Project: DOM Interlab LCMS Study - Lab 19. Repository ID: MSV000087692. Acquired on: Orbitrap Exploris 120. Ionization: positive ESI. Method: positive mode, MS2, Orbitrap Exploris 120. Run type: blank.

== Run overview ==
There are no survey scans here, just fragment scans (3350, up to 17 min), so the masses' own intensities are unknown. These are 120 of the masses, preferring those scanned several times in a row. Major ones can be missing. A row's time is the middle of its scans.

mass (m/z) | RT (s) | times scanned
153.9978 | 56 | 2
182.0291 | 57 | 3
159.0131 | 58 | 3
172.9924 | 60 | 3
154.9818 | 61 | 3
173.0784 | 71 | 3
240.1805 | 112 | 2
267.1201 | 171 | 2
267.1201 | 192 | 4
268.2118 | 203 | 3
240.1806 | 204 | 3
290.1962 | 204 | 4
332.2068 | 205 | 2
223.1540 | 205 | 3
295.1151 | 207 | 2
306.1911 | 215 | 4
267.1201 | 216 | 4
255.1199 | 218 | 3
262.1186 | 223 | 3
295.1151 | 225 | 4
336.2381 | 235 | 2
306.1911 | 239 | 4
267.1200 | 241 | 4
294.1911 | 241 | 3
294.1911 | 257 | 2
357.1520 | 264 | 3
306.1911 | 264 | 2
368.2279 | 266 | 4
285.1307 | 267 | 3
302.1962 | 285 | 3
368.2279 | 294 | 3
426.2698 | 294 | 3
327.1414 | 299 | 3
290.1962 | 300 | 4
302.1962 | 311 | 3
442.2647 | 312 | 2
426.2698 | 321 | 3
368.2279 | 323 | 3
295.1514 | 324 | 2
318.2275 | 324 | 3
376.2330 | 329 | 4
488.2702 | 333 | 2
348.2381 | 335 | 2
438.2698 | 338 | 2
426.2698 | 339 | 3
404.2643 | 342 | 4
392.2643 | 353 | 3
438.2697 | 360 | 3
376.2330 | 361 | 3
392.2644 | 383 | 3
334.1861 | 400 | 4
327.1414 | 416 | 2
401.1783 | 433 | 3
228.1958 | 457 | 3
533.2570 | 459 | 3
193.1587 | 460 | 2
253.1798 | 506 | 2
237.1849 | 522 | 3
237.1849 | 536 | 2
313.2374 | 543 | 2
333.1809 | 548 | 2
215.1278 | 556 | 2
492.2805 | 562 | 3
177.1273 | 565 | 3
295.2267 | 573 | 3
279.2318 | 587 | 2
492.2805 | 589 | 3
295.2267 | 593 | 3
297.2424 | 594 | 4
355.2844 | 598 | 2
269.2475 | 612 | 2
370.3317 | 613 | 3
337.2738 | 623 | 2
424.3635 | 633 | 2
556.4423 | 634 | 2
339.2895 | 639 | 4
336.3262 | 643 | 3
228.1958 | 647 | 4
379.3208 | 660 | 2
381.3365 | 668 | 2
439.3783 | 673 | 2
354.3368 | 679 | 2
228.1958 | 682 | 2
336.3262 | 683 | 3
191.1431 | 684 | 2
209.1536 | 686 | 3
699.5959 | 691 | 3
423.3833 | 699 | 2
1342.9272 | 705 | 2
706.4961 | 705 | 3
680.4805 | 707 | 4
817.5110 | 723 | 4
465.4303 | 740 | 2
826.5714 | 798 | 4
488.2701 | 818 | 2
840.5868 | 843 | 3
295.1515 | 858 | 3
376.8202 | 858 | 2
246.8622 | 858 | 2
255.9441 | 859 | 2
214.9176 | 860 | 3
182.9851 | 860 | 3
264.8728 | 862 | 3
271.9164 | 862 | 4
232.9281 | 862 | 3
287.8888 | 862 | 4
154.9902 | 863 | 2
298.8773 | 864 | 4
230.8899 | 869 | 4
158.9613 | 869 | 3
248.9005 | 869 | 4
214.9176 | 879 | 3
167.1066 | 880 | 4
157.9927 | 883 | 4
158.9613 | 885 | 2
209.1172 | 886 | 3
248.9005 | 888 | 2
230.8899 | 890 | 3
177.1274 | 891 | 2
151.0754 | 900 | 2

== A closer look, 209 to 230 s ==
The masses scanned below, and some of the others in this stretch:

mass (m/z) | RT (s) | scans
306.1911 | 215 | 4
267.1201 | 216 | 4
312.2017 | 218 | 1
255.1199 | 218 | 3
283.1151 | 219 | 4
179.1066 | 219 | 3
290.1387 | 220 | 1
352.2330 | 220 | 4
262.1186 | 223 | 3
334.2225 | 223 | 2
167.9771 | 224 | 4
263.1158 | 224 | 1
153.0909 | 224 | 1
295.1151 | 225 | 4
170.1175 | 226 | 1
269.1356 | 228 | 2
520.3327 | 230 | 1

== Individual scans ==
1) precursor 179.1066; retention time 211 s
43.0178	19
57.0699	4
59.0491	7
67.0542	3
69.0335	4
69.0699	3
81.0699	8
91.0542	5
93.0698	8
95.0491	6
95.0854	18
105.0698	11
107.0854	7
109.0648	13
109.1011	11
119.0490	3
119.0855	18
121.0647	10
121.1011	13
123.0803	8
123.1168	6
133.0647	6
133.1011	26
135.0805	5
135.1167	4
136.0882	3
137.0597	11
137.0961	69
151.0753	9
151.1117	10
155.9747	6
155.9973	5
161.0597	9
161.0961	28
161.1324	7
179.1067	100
Composition C11H15O2+; not identified further. (p = 1.00). Class: Organooxygen compounds.
Peak formulas, by exact mass: m/z 43.0178 C2H3O+ loss of C9H12O; m/z 57.0699 C4H9+ loss of C7H6O2; m/z 59.0491 C3H7O+ loss of C8H8O; m/z 67.0542 C5H7+ loss of C6H8O2; m/z 69.0335 C4H5O+ loss of C7H10O; m/z 69.0699 C5H9+ loss of C6H6O2; m/z 81.0699 C6H9+ loss of C5H6O2; m/z 91.0542 C7H7+ loss of C4H8O2; m/z 93.0698 C7H9+ loss of C4H6O2; m/z 95.0491 C6H7O+ loss of C5H8O; m/z 95.0854 C7H11+ loss of C4H4O2; m/z 105.0698 C8H9+ loss of C3H6O2; m/z 107.0854 C8H11+ loss of C3H4O2; m/z 109.0648 C7H9O+ loss of C4H6O; m/z 109.1011 C8H13+ loss of C3H2O2; m/z 119.0490 C8H7O+ loss of C3H8O; m/z 119.0855 C9H11+ loss of C2H4O2; m/z 121.0647 C8H9O+ loss of C3H6O; m/z 133.0647 C9H9O+ loss of C2H6O; m/z 133.1011 C10H13+ loss of CH2O2; m/z 135.0805 C9H11O+ loss of C2H4O; m/z 135.1167 C10H15+ loss of CO2; m/z 137.0597 C8H9O2+ loss of C3H6; m/z 151.0753 C9H11O2+ loss of C2H4; m/z 151.1117 C10H15O+ loss of CO; m/z 161.0961 C11H13O+ loss of H2O; m/z 179.1067 precursor

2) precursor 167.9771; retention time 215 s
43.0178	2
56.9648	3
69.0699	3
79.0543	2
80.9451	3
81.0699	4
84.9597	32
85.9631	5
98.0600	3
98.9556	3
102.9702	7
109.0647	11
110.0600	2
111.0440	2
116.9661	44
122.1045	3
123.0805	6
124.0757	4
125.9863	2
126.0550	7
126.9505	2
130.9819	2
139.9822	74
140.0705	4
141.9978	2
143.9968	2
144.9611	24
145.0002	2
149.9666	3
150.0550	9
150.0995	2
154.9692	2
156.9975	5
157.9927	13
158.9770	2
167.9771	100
Mass differences fit CO to 139.9822. Formula: undetermined. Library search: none.

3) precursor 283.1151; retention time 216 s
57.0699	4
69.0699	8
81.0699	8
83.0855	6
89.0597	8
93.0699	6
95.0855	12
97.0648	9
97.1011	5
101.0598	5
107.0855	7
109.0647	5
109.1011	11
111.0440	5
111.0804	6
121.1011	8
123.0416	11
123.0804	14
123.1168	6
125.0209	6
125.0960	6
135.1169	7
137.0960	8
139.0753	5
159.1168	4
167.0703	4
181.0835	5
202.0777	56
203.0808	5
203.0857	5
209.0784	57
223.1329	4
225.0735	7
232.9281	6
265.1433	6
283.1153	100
Best ion formula, uncertain: C12H20NaO6+. (p = 0.65).
Peak formulas, by exact mass: m/z 57.0699 C4H9+; m/z 69.0699 C5H9+; m/z 81.0699 C6H9+; m/z 83.0855 C6H11+; m/z 89.0597 C4H9O2+ loss of C8H11NaO4; m/z 93.0699 C7H9+ loss of C5H11NaO6; m/z 95.0855 C7H11+ loss of C5H9NaO6; m/z 97.0648 C6H9O+ loss of C6H11NaO5; m/z 97.1011 C7H13+ loss of C5H7NaO6; m/z 101.0598 C5H9O2+ loss of C7H11NaO4; m/z 107.0855 C8H11+ loss of C4H9NaO6; m/z 109.0647 C7H9O+ loss of C5H11NaO5; m/z 109.1011 C8H13+ loss of C4H7NaO6; m/z 111.0440 C6H7O2+ loss of C6H13NaO4; m/z 111.0804 C7H11O+ loss of C5H9NaO5; m/z 123.0416 C5H8NaO2+ loss of C7H12O4; m/z 125.0209 C4H6NaO3+ loss of C8H14O3; m/z 135.1169 C10H15+ loss of C2H5NaO6; m/z 139.0753 C8H11O2+ loss of C4H9NaO4; m/z 167.0703 C9H11O3+; m/z 181.0835 C8H14NaO3+ loss of C4H6O3; m/z 209.0784 C9H14NaO4+ loss of C3H6O2; m/z 225.0735 C9H14NaO5+ loss of C3H6O; m/z 283.1153 precursor

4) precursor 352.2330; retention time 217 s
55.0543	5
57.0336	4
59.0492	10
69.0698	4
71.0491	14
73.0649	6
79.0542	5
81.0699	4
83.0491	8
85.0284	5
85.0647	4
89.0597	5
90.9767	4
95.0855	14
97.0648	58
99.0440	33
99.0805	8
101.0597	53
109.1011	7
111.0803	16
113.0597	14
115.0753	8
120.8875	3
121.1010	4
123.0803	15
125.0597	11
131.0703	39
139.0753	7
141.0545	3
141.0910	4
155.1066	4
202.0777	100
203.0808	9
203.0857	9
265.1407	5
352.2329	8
C16H34NO7+; most likely C16H30O7 as [M+NH4]+. No structure assigned. (p = 0.90). Class: Organooxygen compounds.
Peak formulas, by exact mass: m/z 55.0543 C4H7+; m/z 57.0336 C3H5O+; m/z 59.0492 C3H7O+; m/z 69.0698 C5H9+; m/z 71.0491 C4H7O+; m/z 73.0649 C4H9O+; m/z 79.0542 C6H7+; m/z 83.0491 C5H7O+; m/z 85.0284 C4H5O2+; m/z 85.0647 C5H9O+; m/z 89.0597 C4H9O2+; m/z 95.0855 C7H11+; m/z 97.0648 C6H9O+; m/z 99.0440 C5H7O2+; m/z 99.0805 C6H11O+; m/z 101.0597 C5H9O2+; m/z 109.1011 C8H13+; m/z 111.0803 C7H11O+; m/z 113.0597 C6H9O2+; m/z 115.0753 C6H11O2+; m/z 125.0597 C7H9O2+; m/z 131.0703 C6H11O3+; m/z 139.0753 C8H11O2+; m/z 155.1066 C9H15O2+; m/z 352.2329 precursor

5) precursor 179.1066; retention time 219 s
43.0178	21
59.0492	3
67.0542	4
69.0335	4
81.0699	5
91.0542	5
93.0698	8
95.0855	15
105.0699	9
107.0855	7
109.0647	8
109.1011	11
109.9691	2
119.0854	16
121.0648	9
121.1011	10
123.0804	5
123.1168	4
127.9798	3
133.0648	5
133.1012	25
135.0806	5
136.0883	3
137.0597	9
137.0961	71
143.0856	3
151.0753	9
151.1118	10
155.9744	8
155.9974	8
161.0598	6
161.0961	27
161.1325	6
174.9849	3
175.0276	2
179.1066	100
Composition C11H15O2+; not identified further. (p = 1.00). Class: Organooxygen compounds.
Peak formulas, by exact mass: m/z 43.0178 C2H3O+ loss of C9H12O; m/z 67.0542 C5H7+ loss of C6H8O2; m/z 69.0335 C4H5O+ loss of C7H10O; m/z 81.0699 C6H9+ loss of C5H6O2; m/z 91.0542 C7H7+ loss of C4H8O2; m/z 93.0698 C7H9+ loss of C4H6O2; m/z 95.0855 C7H11+ loss of C4H4O2; m/z 105.0699 C8H9+ loss of C3H6O2; m/z 107.0855 C8H11+ loss of C3H4O2; m/z 109.0647 C7H9O+ loss of C4H6O; m/z 109.1011 C8H13+ loss of C3H2O2; m/z 119.0854 C9H11+ loss of C2H4O2; m/z 121.0648 C8H9O+ loss of C3H6O; m/z 133.0648 C9H9O+ loss of C2H6O; m/z 133.1012 C10H13+ loss of CH2O2; m/z 135.0806 C9H11O+ loss of C2H4O; m/z 137.0597 C8H9O2+ loss of C3H6; m/z 143.0856 C11H11+ loss of 2 H2O; m/z 151.0753 C9H11O2+ loss of C2H4; m/z 151.1118 C10H15O+ loss of CO; m/z 161.0961 C11H13O+ loss of H2O; m/z 179.1066 precursor

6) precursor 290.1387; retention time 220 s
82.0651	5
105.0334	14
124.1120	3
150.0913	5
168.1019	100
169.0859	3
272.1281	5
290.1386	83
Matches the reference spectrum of Benzoylecgonine. Formula C16H19NO4, ion [M+H]+, structure O(C(=O)c1ccccc1)C1CC2CCC(C1C(=O)O)N2C. Belongs to Benzenoids > Benzene and substituted derivatives.
Peak formulas, by exact mass: m/z 82.0651 C5H8N+; m/z 105.0334 C7H5O+ benzoyl; m/z 124.1120 C8H14N+ loss of C8H6O4; m/z 150.0913 C9H12NO+ loss of C7H8O3; m/z 168.1019 C9H14NO2+ loss of C7H6O2; m/z 272.1281 C16H18NO3+ loss of H2O; m/z 290.1386 precursor

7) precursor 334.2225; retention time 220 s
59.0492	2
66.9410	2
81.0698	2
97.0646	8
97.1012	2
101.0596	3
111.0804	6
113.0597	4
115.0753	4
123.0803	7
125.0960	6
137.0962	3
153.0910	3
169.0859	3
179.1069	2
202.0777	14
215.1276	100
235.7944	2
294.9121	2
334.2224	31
C16H32NO6+; most likely C16H28O6 as [M+NH4]+. No structure assigned. A better scan would help confirm this. (p = 0.77).
Peak formulas, by exact mass: m/z 97.0646 C6H9O+; m/z 111.0804 C7H11O+; m/z 113.0597 C6H9O2+; m/z 115.0753 C6H11O2+; m/z 215.1276 C11H19O4+ loss of C5H13NO2; m/z 334.2224 precursor

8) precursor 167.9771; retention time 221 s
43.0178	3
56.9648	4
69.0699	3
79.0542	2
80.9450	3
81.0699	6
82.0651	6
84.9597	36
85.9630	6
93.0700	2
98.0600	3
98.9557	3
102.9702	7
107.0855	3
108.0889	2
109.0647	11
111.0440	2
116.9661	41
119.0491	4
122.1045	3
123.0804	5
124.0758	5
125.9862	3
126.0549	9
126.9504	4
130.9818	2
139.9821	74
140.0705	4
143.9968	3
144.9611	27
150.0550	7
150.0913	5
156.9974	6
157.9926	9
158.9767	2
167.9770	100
Mass differences fit CO to 139.9821. Formula: undetermined. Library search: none.

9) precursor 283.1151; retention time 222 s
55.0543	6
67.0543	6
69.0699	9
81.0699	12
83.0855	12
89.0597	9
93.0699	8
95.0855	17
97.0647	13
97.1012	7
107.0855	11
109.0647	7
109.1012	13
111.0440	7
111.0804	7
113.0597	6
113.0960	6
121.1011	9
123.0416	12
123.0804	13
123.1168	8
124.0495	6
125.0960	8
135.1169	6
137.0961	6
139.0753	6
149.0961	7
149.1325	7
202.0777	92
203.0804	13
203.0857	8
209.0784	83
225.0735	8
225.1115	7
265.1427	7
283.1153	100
Best ion formula, uncertain: C12H20NaO6+. (p = 0.65).
Peak formulas, by exact mass: m/z 55.0543 C4H7+; m/z 67.0543 C5H7+; m/z 69.0699 C5H9+; m/z 81.0699 C6H9+; m/z 83.0855 C6H11+; m/z 89.0597 C4H9O2+ loss of C8H11NaO4; m/z 93.0699 C7H9+ loss of C5H11NaO6; m/z 95.0855 C7H11+ loss of C5H9NaO6; m/z 97.0647 C6H9O+ loss of C6H11NaO5; m/z 97.1012 C7H13+ loss of C5H7NaO6; m/z 107.0855 C8H11+ loss of C4H9NaO6; m/z 109.0647 C7H9O+ loss of C5H11NaO5; m/z 109.1012 C8H13+ loss of C4H7NaO6; m/z 111.0440 C6H7O2+ loss of C6H13NaO4; m/z 111.0804 C7H11O+ loss of C5H9NaO5; m/z 113.0597 C6H9O2+ loss of C6H11NaO4; m/z 113.0960 C7H13O+ loss of C5H7NaO5; m/z 123.0416 C5H8NaO2+ loss of C7H12O4; m/z 135.1169 C10H15+ loss of C2H5NaO6; m/z 139.0753 C8H11O2+ loss of C4H9NaO4; m/z 149.0961 C10H13O+; m/z 209.0784 C9H14NaO4+ loss of C3H6O2; m/z 225.0735 C9H14NaO5+ loss of C3H6O; m/z 225.1115 C12H17O4+; m/z 283.1153 precursor

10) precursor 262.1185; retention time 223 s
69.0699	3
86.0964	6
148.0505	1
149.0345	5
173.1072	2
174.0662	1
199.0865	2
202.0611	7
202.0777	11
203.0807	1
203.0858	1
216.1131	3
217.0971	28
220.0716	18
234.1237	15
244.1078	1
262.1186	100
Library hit: Imazapyr; C13H15N3O3; [M+H]+; CC(C)C1(C)N=C(c2ncccc2C(=O)O)NC1=O.
Peak formulas, by exact mass: m/z 69.0699 C5H9+ loss of C8H7N3O3; m/z 86.0964 C5H12N+ loss of C8H4N2O3; m/z 148.0505 C7H6N3O+ loss of C6H10O2; m/z 149.0345 C7H5N2O2+ loss of C6H11NO; m/z 173.1072 C11H13N2+ loss of C2H3NO3; m/z 174.0662 C9H8N3O+ loss of C4H8O2; m/z 199.0865 C12H11N2O+ loss of CH5NO2; m/z 202.0611 C10H8N3O2+ loss of C3H8O; m/z 216.1131 C12H14N3O+ loss of CH2O2; m/z 217.0971 C12H13N2O2+ loss of CH3NO; m/z 220.0716 C10H10N3O3+ loss of C3H6; m/z 234.1237 C12H16N3O2+ loss of CO; m/z 244.1078 C13H14N3O2+ loss of H2O; m/z 262.1186 precursor

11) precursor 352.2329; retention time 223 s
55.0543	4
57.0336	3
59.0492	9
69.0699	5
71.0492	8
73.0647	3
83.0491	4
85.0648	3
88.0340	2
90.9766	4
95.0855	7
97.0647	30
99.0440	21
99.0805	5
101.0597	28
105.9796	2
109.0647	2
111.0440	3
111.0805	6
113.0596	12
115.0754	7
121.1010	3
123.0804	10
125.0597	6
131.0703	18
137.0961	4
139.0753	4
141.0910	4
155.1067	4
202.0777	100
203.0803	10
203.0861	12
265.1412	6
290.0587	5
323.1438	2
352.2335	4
Composition C16H34NO7+; not identified further. A better scan would help confirm this. Much of the strong signal is not assigned to this ion.

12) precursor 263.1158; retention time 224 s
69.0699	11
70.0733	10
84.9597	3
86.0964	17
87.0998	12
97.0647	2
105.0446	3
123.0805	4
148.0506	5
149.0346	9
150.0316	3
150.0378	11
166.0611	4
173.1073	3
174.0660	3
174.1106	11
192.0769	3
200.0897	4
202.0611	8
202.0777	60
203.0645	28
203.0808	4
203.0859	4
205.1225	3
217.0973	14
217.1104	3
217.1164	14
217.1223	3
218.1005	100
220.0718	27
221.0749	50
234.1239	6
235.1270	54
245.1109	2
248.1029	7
Small ions: 86.0964 C5H12N+, 69.0699 C5H9+. Possible markers: 86.0964 (leucine or isoleucine immonium). Formula: undetermined. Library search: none.

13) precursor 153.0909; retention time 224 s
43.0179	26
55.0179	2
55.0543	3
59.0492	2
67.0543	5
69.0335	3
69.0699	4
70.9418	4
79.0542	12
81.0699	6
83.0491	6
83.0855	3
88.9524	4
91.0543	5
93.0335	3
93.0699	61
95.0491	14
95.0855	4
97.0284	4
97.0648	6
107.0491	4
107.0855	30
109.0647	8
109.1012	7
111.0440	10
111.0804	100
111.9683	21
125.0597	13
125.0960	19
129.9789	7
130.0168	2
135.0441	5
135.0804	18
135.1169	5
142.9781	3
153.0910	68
Composition C9H13O2+; not identified further. (p = 0.99).
Peak formulas, by exact mass: m/z 43.0179 C2H3O+ loss of C7H10O; m/z 67.0543 C5H7+ loss of C4H6O2; m/z 69.0699 C5H9+ loss of C4H4O2; m/z 79.0542 C6H7+ loss of C3H6O2; m/z 81.0699 C6H9+ loss of C3H4O2; m/z 83.0491 C5H7O+ loss of C4H6O; m/z 91.0543 C7H7+ loss of C2H6O2; m/z 93.0699 C7H9+ loss of C2H4O2; m/z 95.0491 C6H7O+ loss of C3H6O; m/z 95.0855 C7H11+ loss of C2H2O2; m/z 97.0284 C5H5O2+ loss of C4H8; m/z 97.0648 C6H9O+ loss of C3H4O; m/z 107.0491 C7H7O+ loss of C2H6O; m/z 107.0855 C8H11+ loss of CH2O2; m/z 109.0647 C7H9O+ loss of C2H4O; m/z 109.1012 C8H13+ loss of CO2; m/z 111.0440 C6H7O2+ loss of C3H6; m/z 111.0804 C7H11O+ loss of C2H2O; m/z 125.0597 C7H9O2+ loss of C2H4; m/z 135.0804 C9H11O+ loss of H2O; m/z 153.0910 precursor

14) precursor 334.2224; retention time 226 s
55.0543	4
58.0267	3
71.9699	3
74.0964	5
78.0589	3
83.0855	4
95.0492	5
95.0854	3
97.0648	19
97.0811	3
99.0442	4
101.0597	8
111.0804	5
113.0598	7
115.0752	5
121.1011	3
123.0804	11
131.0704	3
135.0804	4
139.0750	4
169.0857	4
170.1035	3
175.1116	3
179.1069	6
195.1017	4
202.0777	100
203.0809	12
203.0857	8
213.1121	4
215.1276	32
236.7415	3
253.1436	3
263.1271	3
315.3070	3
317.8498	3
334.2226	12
C16H32NO6+; most likely C16H28O6 as [M+NH4]+. No structure assigned. Much of the strong signal is not assigned to this ion.

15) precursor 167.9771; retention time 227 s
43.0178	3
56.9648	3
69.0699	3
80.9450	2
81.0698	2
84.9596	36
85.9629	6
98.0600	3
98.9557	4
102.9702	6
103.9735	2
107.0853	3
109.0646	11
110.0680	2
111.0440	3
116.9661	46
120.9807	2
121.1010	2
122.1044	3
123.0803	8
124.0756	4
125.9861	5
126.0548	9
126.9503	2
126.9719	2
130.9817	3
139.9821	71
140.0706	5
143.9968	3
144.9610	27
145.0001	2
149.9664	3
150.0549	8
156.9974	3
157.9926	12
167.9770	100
Mass differences fit CO to 139.9821. Formula: undetermined. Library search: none.

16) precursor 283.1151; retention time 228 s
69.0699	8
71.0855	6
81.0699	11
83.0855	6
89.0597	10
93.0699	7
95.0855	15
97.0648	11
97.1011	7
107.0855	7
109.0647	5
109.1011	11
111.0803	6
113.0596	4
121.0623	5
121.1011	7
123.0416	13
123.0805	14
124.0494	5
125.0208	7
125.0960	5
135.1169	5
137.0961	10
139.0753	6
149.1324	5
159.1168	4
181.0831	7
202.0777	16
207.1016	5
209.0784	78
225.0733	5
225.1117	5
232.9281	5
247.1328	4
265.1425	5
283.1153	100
Best ion formula, uncertain: C12H20NaO6+. (p = 0.69).
Structure candidates for C12H20O6 [M+Na]+, most likely first: 1,2,3-tripropanoylglycerol, CCC(=O)OCC(COC(=O)CC)OC(=O)CC (0.45); 1-[2,3-bis(2-oxopropoxy)propoxy]propan-2-one, CC(=O)COCC(COCC(C)=O)OCC(C)=O (0.11); something else (0.44)
Peak formulas, by exact mass: m/z 69.0699 C5H9+; m/z 71.0855 C5H11+; m/z 81.0699 C6H9+; m/z 83.0855 C6H11+; m/z 89.0597 C4H9O2+ loss of C8H11NaO4; m/z 93.0699 C7H9+ loss of C5H11NaO6; m/z 95.0855 C7H11+ loss of C5H9NaO6; m/z 97.0648 C6H9O+ loss of C6H11NaO5; m/z 97.1011 C7H13+ loss of C5H7NaO6; m/z 107.0855 C8H11+ loss of C4H9NaO6; m/z 109.0647 C7H9O+ loss of C5H11NaO5; m/z 109.1011 C8H13+ loss of C4H7NaO6; m/z 111.0803 C7H11O+ loss of C5H9NaO5; m/z 113.0596 C6H9O2+ loss of C6H11NaO4; m/z 121.0623 C6H10NaO+ loss of C6H10O5; m/z 123.0416 C5H8NaO2+ loss of C7H12O4; m/z 125.0208 C4H6NaO3+ loss of C8H14O3; m/z 135.1169 C10H15+ loss of C2H5NaO6; m/z 139.0753 C8H11O2+ loss of C4H9NaO4; m/z 181.0831 C8H14NaO3+ loss of C4H6O3; m/z 207.1016 C12H15O3+; m/z 209.0784 C9H14NaO4+ loss of C3H6O2; m/z 225.0733 C9H14NaO5+ loss of C3H6O; m/z 225.1117 C12H17O4+; m/z 283.1153 precursor

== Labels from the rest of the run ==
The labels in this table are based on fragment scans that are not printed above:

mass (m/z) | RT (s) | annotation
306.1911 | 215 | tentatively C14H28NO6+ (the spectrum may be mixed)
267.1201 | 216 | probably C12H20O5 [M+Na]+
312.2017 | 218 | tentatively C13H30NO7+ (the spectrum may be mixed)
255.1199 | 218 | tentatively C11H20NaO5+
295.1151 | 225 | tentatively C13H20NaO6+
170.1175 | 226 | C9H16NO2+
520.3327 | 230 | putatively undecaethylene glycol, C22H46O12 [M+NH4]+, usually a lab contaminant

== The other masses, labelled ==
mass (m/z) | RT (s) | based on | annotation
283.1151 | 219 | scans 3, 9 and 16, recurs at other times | tentatively C12H20NaO6+ (perhaps background, or a peak's tail)
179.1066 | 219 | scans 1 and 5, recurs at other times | C11H15O2+ (perhaps background, or a peak's tail)
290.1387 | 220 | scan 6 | putatively Benzoylecgonine, C16H19NO4 [M+H]+
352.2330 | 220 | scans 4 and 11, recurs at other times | probably C16H30O7 [M+NH4]+ (perhaps background, or a peak's tail)
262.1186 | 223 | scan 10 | putatively Imazapyr, C13H15N3O3 [M+H]+
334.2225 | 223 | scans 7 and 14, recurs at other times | probably C16H28O6 [M+NH4]+ (perhaps background, or a peak's tail)
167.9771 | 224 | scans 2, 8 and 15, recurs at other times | unknown (perhaps background, or a peak's tail)
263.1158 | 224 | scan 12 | unknown
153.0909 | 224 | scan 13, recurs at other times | C9H13O2+ (perhaps background, or a peak's tail)
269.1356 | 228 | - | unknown